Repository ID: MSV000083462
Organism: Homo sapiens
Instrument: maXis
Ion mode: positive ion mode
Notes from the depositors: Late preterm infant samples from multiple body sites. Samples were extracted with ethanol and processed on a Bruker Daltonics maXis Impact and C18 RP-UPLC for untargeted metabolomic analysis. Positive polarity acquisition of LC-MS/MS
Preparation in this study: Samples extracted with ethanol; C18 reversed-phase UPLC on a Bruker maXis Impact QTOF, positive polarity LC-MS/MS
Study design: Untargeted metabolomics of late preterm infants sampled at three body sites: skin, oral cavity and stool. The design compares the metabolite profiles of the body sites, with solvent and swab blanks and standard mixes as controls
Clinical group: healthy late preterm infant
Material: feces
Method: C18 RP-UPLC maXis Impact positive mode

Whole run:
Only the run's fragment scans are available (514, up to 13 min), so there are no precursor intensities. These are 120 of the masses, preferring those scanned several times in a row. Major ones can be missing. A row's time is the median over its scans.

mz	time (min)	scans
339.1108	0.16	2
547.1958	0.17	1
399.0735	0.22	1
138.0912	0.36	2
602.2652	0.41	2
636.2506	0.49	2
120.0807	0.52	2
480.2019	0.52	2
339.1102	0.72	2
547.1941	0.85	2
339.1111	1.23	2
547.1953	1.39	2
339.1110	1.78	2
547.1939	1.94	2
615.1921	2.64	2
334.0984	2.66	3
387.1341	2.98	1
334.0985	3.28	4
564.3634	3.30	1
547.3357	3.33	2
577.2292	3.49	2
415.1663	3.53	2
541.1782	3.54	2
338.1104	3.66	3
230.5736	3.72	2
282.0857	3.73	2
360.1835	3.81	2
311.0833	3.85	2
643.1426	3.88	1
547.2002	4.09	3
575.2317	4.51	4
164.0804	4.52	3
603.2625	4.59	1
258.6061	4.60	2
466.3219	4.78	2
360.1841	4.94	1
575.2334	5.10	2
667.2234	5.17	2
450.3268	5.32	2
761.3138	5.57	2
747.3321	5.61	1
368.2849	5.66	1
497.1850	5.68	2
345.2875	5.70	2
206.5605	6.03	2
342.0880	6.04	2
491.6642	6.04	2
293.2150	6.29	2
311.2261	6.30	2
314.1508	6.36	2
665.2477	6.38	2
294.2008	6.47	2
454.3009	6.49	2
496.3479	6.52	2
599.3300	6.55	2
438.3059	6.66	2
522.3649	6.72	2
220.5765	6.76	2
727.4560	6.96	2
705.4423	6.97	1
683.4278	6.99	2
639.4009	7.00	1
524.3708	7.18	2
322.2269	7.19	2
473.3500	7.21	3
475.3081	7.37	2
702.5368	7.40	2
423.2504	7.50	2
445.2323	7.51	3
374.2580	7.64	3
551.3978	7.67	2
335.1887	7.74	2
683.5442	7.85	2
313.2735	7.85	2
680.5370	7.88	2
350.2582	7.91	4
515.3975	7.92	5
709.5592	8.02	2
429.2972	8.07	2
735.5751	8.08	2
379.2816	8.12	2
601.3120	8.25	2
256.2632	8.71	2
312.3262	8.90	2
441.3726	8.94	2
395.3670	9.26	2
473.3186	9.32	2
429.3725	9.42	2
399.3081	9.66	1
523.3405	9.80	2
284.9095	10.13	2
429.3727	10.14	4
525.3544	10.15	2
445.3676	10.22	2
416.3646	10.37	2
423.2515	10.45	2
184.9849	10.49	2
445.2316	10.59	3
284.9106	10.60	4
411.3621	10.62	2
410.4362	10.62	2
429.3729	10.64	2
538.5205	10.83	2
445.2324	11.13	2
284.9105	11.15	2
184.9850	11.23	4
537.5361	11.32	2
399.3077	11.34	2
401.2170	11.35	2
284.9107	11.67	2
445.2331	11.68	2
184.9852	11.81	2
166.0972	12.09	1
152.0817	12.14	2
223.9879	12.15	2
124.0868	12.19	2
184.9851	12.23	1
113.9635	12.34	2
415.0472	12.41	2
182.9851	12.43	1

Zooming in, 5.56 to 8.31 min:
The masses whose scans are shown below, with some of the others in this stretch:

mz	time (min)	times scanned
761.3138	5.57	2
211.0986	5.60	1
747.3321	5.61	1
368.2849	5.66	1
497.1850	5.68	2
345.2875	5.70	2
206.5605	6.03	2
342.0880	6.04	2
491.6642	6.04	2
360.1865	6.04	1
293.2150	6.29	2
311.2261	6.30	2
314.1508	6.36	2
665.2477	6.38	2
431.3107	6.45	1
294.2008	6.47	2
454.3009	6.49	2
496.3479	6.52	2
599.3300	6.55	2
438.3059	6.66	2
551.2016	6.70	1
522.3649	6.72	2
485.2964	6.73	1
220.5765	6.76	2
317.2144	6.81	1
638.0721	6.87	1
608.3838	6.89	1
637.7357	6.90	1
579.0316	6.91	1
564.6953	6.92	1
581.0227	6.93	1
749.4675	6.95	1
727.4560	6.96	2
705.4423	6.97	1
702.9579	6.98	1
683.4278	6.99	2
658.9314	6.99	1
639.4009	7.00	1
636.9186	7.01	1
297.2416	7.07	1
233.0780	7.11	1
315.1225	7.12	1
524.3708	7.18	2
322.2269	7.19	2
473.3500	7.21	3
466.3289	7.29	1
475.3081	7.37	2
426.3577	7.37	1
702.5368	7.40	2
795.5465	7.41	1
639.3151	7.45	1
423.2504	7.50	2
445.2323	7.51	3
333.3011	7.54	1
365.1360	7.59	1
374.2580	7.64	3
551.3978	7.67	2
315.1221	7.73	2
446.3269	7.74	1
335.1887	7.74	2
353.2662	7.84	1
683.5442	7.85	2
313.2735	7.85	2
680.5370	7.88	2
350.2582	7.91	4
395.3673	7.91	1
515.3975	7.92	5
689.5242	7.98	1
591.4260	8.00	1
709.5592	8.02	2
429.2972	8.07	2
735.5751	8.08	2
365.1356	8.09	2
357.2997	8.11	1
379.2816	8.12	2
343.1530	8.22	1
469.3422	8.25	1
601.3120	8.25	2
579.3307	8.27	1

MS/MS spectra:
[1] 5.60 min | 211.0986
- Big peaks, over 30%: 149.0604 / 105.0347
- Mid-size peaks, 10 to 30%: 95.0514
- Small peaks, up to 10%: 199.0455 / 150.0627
Tentatively 2-(2-Hydroxyethoxy)ethyl benzoate, O=C(OCCOCCO)c1ccccc1 or a related isomer (C11H14O4, [M+H]+). Confidence 0.52.
Annotated peaks:
149.0604 = C9H9O2+ loss of C2H6O2
105.0347 = C7H5O+
Candidates for C11H14O4 [M+H]+, with the chance of each:
2-(2-Hydroxyethoxy)ethyl benzoate, O=C(OCCOCCO)c1ccccc1 0.41
something else 0.59

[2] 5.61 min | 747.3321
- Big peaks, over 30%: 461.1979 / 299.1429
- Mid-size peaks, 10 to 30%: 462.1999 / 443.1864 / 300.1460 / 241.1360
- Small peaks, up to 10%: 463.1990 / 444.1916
Tentatively C=CC1=C(C)C(=Cc2[nH]c(Cc3[nH]c(C=C4NC(=O)C(C)=C4C=C)c(C)c3CCC(=O)OCC3OC(O)C(O)C(O)C3O)c(CCC(=O)O)c2C)NC1=O or a related isomer (C39H46N4O11, [M+H]+). Confidence 0.52.
Annotated peaks:
443.1864 = C28H27O5+
Candidates for C39H46N4O11 [M+H]+, with the chance of each:
C=CC1=C(C)C(=Cc2[nH]c(Cc3[nH]c(C=C4NC(=O)C(C)=C4C=C)c(C)c3CCC(=O)OCC3OC(O)C(O)C(O)C3O)c(CCC(=O)O)c2C)NC1=O 0.08
C=CC1=C(C)C(=Cc2[nH]c(Cc3[nH]c(C=C4NC(=O)C(C)=C4C=C)c(C)c3CCC(=O)O)c(CCC(=O)OC3OC(CO)C(O)C(O)C3O)c2C)NC1=O 0.08
C=CC1=C(C)C(=Cc2[nH]c(Cc3[nH]c(C=C4NC(=O)C(C)=C4C=C)c(C)c3CCC(=O)O)c(CCC(=O)OC3C(O)OC(CO)C(O)C3O)c2C)NC1=O (in silico) 0.03
something else 0.81

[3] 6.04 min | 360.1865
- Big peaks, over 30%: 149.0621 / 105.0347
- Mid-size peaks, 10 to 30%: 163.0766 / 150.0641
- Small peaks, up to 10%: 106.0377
Best ion formula, uncertain: C13H30NO10+. The call may need more than this one scan. Much of the strong signal is not assigned to this ion.

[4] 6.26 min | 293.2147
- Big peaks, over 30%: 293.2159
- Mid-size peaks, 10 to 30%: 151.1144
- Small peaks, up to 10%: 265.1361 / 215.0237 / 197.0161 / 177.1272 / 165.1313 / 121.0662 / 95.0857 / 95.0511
By mass alone: 121.0662 C8H9O+. No confident formula. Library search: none.

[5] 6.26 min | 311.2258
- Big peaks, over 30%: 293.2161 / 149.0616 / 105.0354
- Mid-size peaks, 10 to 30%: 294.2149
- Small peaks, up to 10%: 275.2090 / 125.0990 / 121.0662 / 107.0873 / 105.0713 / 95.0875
Losses from the precursor: H2O to 293.2161. By mass alone: 121.0662 C8H9O+. No confident formula. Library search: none.

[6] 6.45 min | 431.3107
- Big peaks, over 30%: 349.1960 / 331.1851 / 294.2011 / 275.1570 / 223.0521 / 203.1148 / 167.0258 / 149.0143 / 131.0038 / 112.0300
Best ion formula, uncertain: C22H43N2O6+. A better scan would help confirm this. Much of the strong signal is not assigned to this ion.

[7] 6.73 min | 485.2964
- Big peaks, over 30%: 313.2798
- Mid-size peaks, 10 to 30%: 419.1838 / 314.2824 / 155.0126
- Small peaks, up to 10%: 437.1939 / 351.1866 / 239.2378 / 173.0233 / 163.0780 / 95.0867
Best ion formula, uncertain: C24H47NaO6P+. Another ion of the same compound would help confirm this. Much of the strong signal is not assigned to this ion.

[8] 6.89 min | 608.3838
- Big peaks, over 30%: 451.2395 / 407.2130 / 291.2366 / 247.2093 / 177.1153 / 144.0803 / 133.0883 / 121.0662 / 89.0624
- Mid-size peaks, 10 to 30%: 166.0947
Best ion formula, uncertain: C26H58NO14+. A better scan would help confirm this.

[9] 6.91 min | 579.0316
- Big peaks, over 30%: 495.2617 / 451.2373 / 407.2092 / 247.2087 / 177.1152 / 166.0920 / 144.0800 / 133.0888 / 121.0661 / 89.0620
By mass alone: 121.0661 C8H9O+. No confident formula. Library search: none.

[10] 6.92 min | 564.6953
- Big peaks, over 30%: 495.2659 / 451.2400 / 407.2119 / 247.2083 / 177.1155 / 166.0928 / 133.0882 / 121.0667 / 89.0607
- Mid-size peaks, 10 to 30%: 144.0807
By mass alone: 144.0807 C10H10N+, 89.0607 C4H9O2+. No confident formula. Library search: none.

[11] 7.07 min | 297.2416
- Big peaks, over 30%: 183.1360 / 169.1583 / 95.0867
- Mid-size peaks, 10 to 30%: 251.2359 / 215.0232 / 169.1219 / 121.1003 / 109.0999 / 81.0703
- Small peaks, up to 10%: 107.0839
Ion C18H33O3+, likely [M+H]+ of C18H32O3; structure open. Confidence 0.85.
Annotated peaks:
251.2359 = C17H31O+ loss of CH2O2
169.1583 = C11H21O+
169.1219 = C10H17O2+
121.1003 = C9H13+
95.0867 = C7H11+
81.0703 = C6H9+

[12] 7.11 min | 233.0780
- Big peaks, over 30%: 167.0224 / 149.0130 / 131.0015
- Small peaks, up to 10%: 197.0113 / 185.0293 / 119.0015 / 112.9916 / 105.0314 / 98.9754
Best ion formula, uncertain: C11H14NaO4+. Another ion of the same compound would help confirm this. Much of the strong signal is not assigned to this ion.

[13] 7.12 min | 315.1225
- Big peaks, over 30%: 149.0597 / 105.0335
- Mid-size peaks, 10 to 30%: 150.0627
Likely Diethylene glycol dibenzoate, O=C(OCCOCCOC(=O)c1ccccc1)c1ccccc1 or a close isomer (C18H18O5, [M+H]+). Confidence 0.89.
Annotated peaks:
149.0597 = C9H9O2+
105.0335 = C7H5O+
Candidates for C18H18O5 [M+H]+, with the chance of each:
Diethylene glycol dibenzoate, O=C(OCCOCCOC(=O)c1ccccc1)c1ccccc1 0.42
something else 0.58

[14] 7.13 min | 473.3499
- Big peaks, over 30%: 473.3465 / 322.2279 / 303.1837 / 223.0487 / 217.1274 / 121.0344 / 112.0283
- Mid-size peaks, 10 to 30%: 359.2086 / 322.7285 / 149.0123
Best ion formula, uncertain: C26H49O7+. A better scan would help confirm this. Much of the strong signal is not assigned to this ion.

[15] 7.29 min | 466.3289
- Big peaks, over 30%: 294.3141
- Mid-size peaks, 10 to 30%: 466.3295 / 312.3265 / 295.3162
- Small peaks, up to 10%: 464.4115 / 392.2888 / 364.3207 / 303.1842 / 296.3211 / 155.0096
Likely the lipid LPE O-18:1 (C23H48NO6P, [M+H]+). A better scan would help confirm this. Confidence 0.78.
Annotated peaks:
466.3295 = C23H49NO6P+ precursor
364.3207 = C23H42NO2+
312.3265 = C20H42NO+
294.3141 = C20H40N+
155.0096 = C3H8O5P+

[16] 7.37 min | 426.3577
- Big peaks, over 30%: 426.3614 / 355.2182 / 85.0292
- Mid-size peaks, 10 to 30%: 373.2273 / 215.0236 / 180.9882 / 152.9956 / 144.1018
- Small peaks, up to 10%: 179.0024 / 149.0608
The ion is C25H48NO4+.

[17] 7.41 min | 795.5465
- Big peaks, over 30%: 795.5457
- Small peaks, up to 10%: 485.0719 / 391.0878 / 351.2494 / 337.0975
Best ion formula, uncertain: C39H80NaO14+. Another ion of the same compound would help confirm this.

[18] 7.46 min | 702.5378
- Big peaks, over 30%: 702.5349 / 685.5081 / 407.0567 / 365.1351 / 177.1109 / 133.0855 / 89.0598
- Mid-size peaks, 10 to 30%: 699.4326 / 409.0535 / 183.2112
Best ion formula, uncertain: C35H76NO12+. Confidence 0.63.
Annotated peaks:
702.5349 = C35H76NO12+ precursor
685.5081 = C35H73O12+ loss of NH3
183.2112 = C13H27+
177.1109 = C8H17O4+
133.0855 = C6H13O3+
89.0598 = C4H9O2+
Candidates for C35H72O12 [M+NH4]+, with the chance of each:
CCCCCCCCCCCCCOCCOCCOCCOCCOCCOCCOCCOCCOCCOCCOCCO 0.34
CC(C)CCCCCCCCCCOCCOCCOCCOCCOCCOCCOCCOCCOCCOCCOCCO 0.04
something else 0.62

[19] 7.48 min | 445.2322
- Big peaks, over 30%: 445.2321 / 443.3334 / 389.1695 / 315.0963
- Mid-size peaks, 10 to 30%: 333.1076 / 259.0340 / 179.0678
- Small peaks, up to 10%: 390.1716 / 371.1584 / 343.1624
Best ion formula, uncertain: C20H39NaO7P+. Confidence 0.90.
Annotated peaks:
445.2321 = C20H39NaO7P+ precursor
389.1695 = C16H31NaO7P+ loss of C4H8
371.1584 = C16H29NaO6P+ loss of C4H10O
343.1624 = C15H29NaO5P+
333.1076 = C12H23NaO7P+
315.0963 = C12H21NaO6P+
259.0340 = C8H13NaO6P+
179.0678 = C8H12NaO3+

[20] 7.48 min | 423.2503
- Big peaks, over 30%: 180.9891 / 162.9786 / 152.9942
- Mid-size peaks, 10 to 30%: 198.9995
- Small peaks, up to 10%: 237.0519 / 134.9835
[M+H]+ of C20H39O7P; best candidate, uncertain: dibutyl 2-dibutoxyphosphorylbutanedioate, CCCCOC(=O)CC(C(=O)OCCCC)P(=O)(OCCCC)OCCCC. Confidence 0.64.
Annotated peaks:
237.0519 = C8H14O6P+
198.9995 = C4H8O7P+
180.9891 = C4H6O6P+
162.9786 = C4H4O5P+
152.9942 = C3H6O5P+
134.9835 = C3H4O4P+
Candidates for C20H39O7P [M+H]+, with the chance of each:
dibutyl 2-dibutoxyphosphorylbutanedioate, CCCCOC(=O)CC(C(=O)OCCCC)P(=O)(OCCCC)OCCCC 0.64
something else 0.36

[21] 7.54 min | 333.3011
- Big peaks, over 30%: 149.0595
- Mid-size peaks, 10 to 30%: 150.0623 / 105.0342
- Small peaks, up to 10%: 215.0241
Ion C19H41O4+, likely [M+H]+ of C19H40O4; structure open.

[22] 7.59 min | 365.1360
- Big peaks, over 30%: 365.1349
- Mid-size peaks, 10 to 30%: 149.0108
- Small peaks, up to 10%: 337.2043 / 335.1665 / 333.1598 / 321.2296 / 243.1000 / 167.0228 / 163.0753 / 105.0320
Best ion formula, uncertain: C20H22NaO5+. A better scan would help confirm this.

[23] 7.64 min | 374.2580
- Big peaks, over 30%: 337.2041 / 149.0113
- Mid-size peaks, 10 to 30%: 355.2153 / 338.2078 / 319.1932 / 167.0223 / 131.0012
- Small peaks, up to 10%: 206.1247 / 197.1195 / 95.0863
By mass alone: 95.0863 C7H11+. No confident formula. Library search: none.

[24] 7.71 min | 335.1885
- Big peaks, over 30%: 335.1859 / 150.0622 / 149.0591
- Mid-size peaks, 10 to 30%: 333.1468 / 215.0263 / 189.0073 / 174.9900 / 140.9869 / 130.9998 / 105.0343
No confident formula. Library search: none.

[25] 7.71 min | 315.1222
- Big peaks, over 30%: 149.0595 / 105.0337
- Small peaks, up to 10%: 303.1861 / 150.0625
Likely Diethylene glycol dibenzoate, O=C(OCCOCCOC(=O)c1ccccc1)c1ccccc1 or a close isomer (C18H18O5, [M+H]+). Confidence 0.89.
Annotated peaks:
149.0595 = C9H9O2+
105.0337 = C7H5O+
Candidates for C18H18O5 [M+H]+, with the chance of each:
Diethylene glycol dibenzoate, O=C(OCCOCCOC(=O)c1ccccc1)c1ccccc1 0.42
something else 0.58

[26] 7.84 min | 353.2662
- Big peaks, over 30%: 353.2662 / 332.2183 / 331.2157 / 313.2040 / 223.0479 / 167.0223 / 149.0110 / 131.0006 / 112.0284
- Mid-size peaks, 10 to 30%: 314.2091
Best ion formula, uncertain: C19H38NaO4+. Another ion of the same compound would help confirm this. Much of the strong signal is not assigned to this ion.

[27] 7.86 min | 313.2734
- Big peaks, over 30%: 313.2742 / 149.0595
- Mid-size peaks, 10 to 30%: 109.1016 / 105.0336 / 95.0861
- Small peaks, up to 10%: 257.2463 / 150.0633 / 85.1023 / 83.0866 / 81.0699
The ion is C19H37O3+. A better scan would help confirm this.

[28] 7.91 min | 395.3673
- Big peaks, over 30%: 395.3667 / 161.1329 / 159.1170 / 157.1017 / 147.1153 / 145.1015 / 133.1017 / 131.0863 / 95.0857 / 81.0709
Best ion formula, uncertain: C29H47+. Confidence 0.88. Likely class: Steroids and steroid derivatives.
Annotated peaks:
395.3667 = C29H47+ precursor
161.1329 = C12H17+
159.1170 = C12H15+
157.1017 = C12H13+
145.1015 = C11H13+
133.1017 = C10H13+
131.0863 = C10H11+
95.0857 = C7H11+
81.0709 = C6H9+
Candidates, with the chance of each:
Ikshusterol, CCC(CCC(C)C1CCC2C3C(O)C=C4CC(O)CCC4(C)C3CCC12C)C(C)C as [M+H-2H2O]+ 0.19
Stigmast-4-ene-3,6-diol, CCC(CCC(C)C1CCC2C3CC(O)C4=CC(O)CCC4(C)C3CCC12C)C(C)C as [M+H-2H2O]+ 0.04
CCC(CCC(C)C1CCC2C3C=CC4=CC=CCC4(C)C3CCC12C)C(C)C as [M+H]+ 0.04
something else 0.73

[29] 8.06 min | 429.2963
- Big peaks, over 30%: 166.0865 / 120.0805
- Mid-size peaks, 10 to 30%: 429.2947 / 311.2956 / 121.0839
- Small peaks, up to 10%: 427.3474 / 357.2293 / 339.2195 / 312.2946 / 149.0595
Tentative formulas, best first: C22H41N2O6+ 0.25. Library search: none.

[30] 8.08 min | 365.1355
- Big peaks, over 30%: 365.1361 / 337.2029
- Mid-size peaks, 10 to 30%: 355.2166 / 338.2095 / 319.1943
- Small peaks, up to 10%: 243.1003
Best ion formula, uncertain: C20H22NaO5+. A better scan would help confirm this. Much of the strong signal is not assigned to this ion.

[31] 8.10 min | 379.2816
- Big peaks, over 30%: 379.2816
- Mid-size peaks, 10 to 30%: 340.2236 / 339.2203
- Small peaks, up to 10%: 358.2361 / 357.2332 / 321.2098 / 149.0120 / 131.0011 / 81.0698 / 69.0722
Best ion formula, uncertain: C23H39O4+. A better scan would help confirm this.

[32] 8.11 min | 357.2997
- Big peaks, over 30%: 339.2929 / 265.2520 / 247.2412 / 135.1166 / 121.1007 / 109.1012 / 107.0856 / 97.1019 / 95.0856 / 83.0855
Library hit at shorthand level: MG 18:1 | C21H40O4 | [M+H]+.
Annotated peaks:
265.2520 = C18H33O+ loss of C3H8O3
247.2412 = C18H31+
135.1166 = C10H15+
121.1007 = C9H13+
109.1012 = C8H13+
107.0856 = C8H11+
97.1019 = C7H13+
95.0856 = C7H11+
83.0855 = C6H11+

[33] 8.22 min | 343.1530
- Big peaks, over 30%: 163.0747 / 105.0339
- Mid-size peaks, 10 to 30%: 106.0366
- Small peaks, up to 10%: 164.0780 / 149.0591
[M+H]+ of C20H22O5; best candidate, uncertain: Di(propylene glycol) dibenzoate, CC(COCC(C)OC(=O)c1ccccc1)OC(=O)c1ccccc1. Confidence 0.60. Likely class: Benzene and substituted derivatives.
Annotated peaks:
163.0747 = C10H11O2+
149.0591 = C9H9O2+
105.0339 = C7H5O+
Candidates for C20H22O5 [M+H]+, with the chance of each:
Di(propylene glycol) dibenzoate, CC(COCC(C)OC(=O)c1ccccc1)OC(=O)c1ccccc1 0.60
2-(2-benzoyloxypropoxy)propyl benzoate, CC(COC(=O)c1ccccc1)OCC(C)OC(=O)c1ccccc1 0.11
3-(3-benzoyloxypropoxy)propyl benzoate, O=C(OCCCOCCCOC(=O)c1ccccc1)c1ccccc1 0.10
2-(1-benzoyloxypropan-2-yloxy)propyl benzoate, CC(COC(=O)c1ccccc1)OC(C)COC(=O)c1ccccc1 0.09
something else 0.10

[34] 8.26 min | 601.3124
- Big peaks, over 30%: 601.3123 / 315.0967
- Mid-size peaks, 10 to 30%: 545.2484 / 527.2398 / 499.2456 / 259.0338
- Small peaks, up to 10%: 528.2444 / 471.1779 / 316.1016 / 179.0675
Ion C28H51NaO10P+, likely [M+Na]+ of C28H51O10P; structure open. Confidence 0.85.
Annotated peaks:
601.3123 = C28H51NaO10P+ precursor
545.2484 = C24H43NaO10P+ loss of C4H8
527.2398 = C24H41NaO9P+ loss of C4H10O
471.1779 = C20H33NaO9P+
315.0967 = C12H21NaO6P+
259.0338 = C8H13NaO6P+
179.0675 = C8H12NaO3+

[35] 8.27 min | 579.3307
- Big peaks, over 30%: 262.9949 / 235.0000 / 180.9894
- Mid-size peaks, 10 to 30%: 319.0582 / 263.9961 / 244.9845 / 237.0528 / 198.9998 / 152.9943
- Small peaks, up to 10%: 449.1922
Comes out with scan 34, and the two masses fit one molecule, C28H51O10P, as [M+Na]+ there and [M+H]+ here. That would make the ion C28H52O10P+.
Annotated peaks:
449.1922 = C20H34O9P+
262.9949 = C8H8O8P+
244.9845 = C8H6O7P+
235.0000 = C7H8O7P+
198.9998 = C4H8O7P+
180.9894 = C4H6O6P+
152.9943 = C3H6O5P+

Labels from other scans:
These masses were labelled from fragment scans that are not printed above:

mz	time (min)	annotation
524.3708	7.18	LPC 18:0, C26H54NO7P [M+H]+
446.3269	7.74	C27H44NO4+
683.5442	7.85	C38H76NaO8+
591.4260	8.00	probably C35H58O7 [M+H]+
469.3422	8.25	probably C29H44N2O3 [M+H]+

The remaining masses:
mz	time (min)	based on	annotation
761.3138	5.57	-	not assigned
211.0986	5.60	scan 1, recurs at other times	tentatively 2-(2-Hydroxyethoxy)ethyl benzoate or an isomer, C11H14O4 [M+H]+, usually a lab contaminant (perhaps background, or a peak's tail)
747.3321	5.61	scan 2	tentatively C=CC1=C(C)C(=Cc2[nH]c(Cc3[nH]c(C=C4NC(=O)C(C)=C4C=C)c(C)c3CCC(=O)OCC3OC(O)C(O)C(O)C3O)c(CCC(=O)O)c2C)NC1=O or an isomer, C39H46N4O11 [M+H]+
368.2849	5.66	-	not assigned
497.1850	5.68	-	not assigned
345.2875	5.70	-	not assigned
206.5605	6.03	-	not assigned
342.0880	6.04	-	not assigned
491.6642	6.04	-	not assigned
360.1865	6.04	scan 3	tentatively C13H30NO10+ (the spectrum may be mixed)
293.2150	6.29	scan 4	not assigned
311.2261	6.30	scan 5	not assigned
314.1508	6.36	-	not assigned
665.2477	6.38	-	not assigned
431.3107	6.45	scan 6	tentatively C22H43N2O6+ (the spectrum may be mixed)
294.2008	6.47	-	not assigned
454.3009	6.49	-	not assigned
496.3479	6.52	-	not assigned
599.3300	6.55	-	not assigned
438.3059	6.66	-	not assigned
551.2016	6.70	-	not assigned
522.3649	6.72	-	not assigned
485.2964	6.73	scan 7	tentatively C24H47NaO6P+ (the spectrum may be mixed)
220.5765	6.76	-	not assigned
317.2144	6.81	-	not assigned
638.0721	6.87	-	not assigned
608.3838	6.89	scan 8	tentatively C26H58NO14+
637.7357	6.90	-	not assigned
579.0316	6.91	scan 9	not assigned
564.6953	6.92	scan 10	not assigned
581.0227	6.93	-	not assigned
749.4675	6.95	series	likely a PEG-type polymer or detergent, one of a series with steps of C2H4O
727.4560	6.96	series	likely a PEG-type polymer or detergent, one of a series with steps of C2H4O
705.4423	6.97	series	likely a PEG-type polymer or detergent, one of a series with steps of C2H4O
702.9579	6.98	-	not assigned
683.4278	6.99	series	likely a PEG-type polymer or detergent, one of a series with steps of C2H4O
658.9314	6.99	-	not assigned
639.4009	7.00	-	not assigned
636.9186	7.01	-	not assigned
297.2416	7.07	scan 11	probably C18H32O3 [M+H]+
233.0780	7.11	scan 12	tentatively C11H14NaO4+ (the spectrum may be mixed)
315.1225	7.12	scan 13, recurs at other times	likely Diethylene glycol dibenzoate or an isomer, C18H18O5 [M+H]+, usually a lab contaminant (perhaps background, or a peak's tail)
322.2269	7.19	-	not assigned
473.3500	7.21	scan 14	tentatively C26H49O7+ (the spectrum may be mixed)
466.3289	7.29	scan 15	likely LPE O-18:1, C23H48NO6P [M+H]+
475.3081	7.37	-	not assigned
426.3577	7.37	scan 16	probably C25H48NO4+
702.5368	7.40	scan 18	tentatively C35H76NO12+
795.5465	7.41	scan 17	tentatively C39H80NaO14+
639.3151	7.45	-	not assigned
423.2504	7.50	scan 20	tentatively dibutyl 2-dibutoxyphosphorylbutanedioate, C20H39O7P [M+H]+, usually a lab contaminant
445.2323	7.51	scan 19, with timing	probably [M+Na]+ of the molecule that gives 423.2504 (tentatively dibutyl 2-dibutoxyphosphorylbutanedioate), usually a lab contaminant
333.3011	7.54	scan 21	probably C19H40O4 [M+H]+
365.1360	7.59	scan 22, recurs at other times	tentatively C20H22NaO5+ (perhaps background, or a peak's tail)
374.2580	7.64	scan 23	not assigned
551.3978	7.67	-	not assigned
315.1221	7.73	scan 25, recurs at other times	likely Diethylene glycol dibenzoate or an isomer, C18H18O5 [M+H]+, usually a lab contaminant (perhaps background, or a peak's tail)
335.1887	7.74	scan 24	not assigned
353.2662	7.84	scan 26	tentatively C19H38NaO4+ (the spectrum may be mixed)
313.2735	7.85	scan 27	probably C19H37O3+
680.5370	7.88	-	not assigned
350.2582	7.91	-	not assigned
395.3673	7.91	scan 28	tentatively C29H47+
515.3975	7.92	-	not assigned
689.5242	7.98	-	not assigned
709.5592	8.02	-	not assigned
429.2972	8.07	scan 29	not assigned
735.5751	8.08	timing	probably [2M+Na]+ of the molecule that gives 357.2997 (putatively MG 18:1)
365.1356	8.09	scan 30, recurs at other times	tentatively C20H22NaO5+ (the spectrum may be mixed) (perhaps background, or a peak's tail)
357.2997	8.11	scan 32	putatively MG 18:1, C21H40O4 [M+H]+
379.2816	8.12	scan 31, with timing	tentatively C23H39O4+, though it may just be [M+Na]+ of the molecule that gives 357.2997 (putatively MG 18:1)
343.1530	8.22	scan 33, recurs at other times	tentatively Di(propylene glycol) dibenzoate, C20H22O5 [M+H]+, usually a lab contaminant (perhaps background, or a peak's tail)
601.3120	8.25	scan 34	probably C28H51O10P [M+Na]+
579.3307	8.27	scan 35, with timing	probably [M+H]+ of the molecule that gives 601.3120 (C28H51O10P)

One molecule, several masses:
- At 7.50 min, 2 masses probably come from one molecule, tentatively dibutyl 2-dibutoxyphosphorylbutanedioate (C20H39O7P), usually a lab contaminant: 423.2504 [M+H]+ and 445.2323 [M+Na]+.
- At 8.11 min, 2 masses probably come from one molecule, putatively MG 18:1 (C21H40O4): 357.2997 [M+H]+ and 735.5751 [2M+Na]+.
- At 8.25 min, 2 masses probably come from one molecule, C28H51O10P: 601.3120 [M+Na]+ and 579.3307 [M+H]+.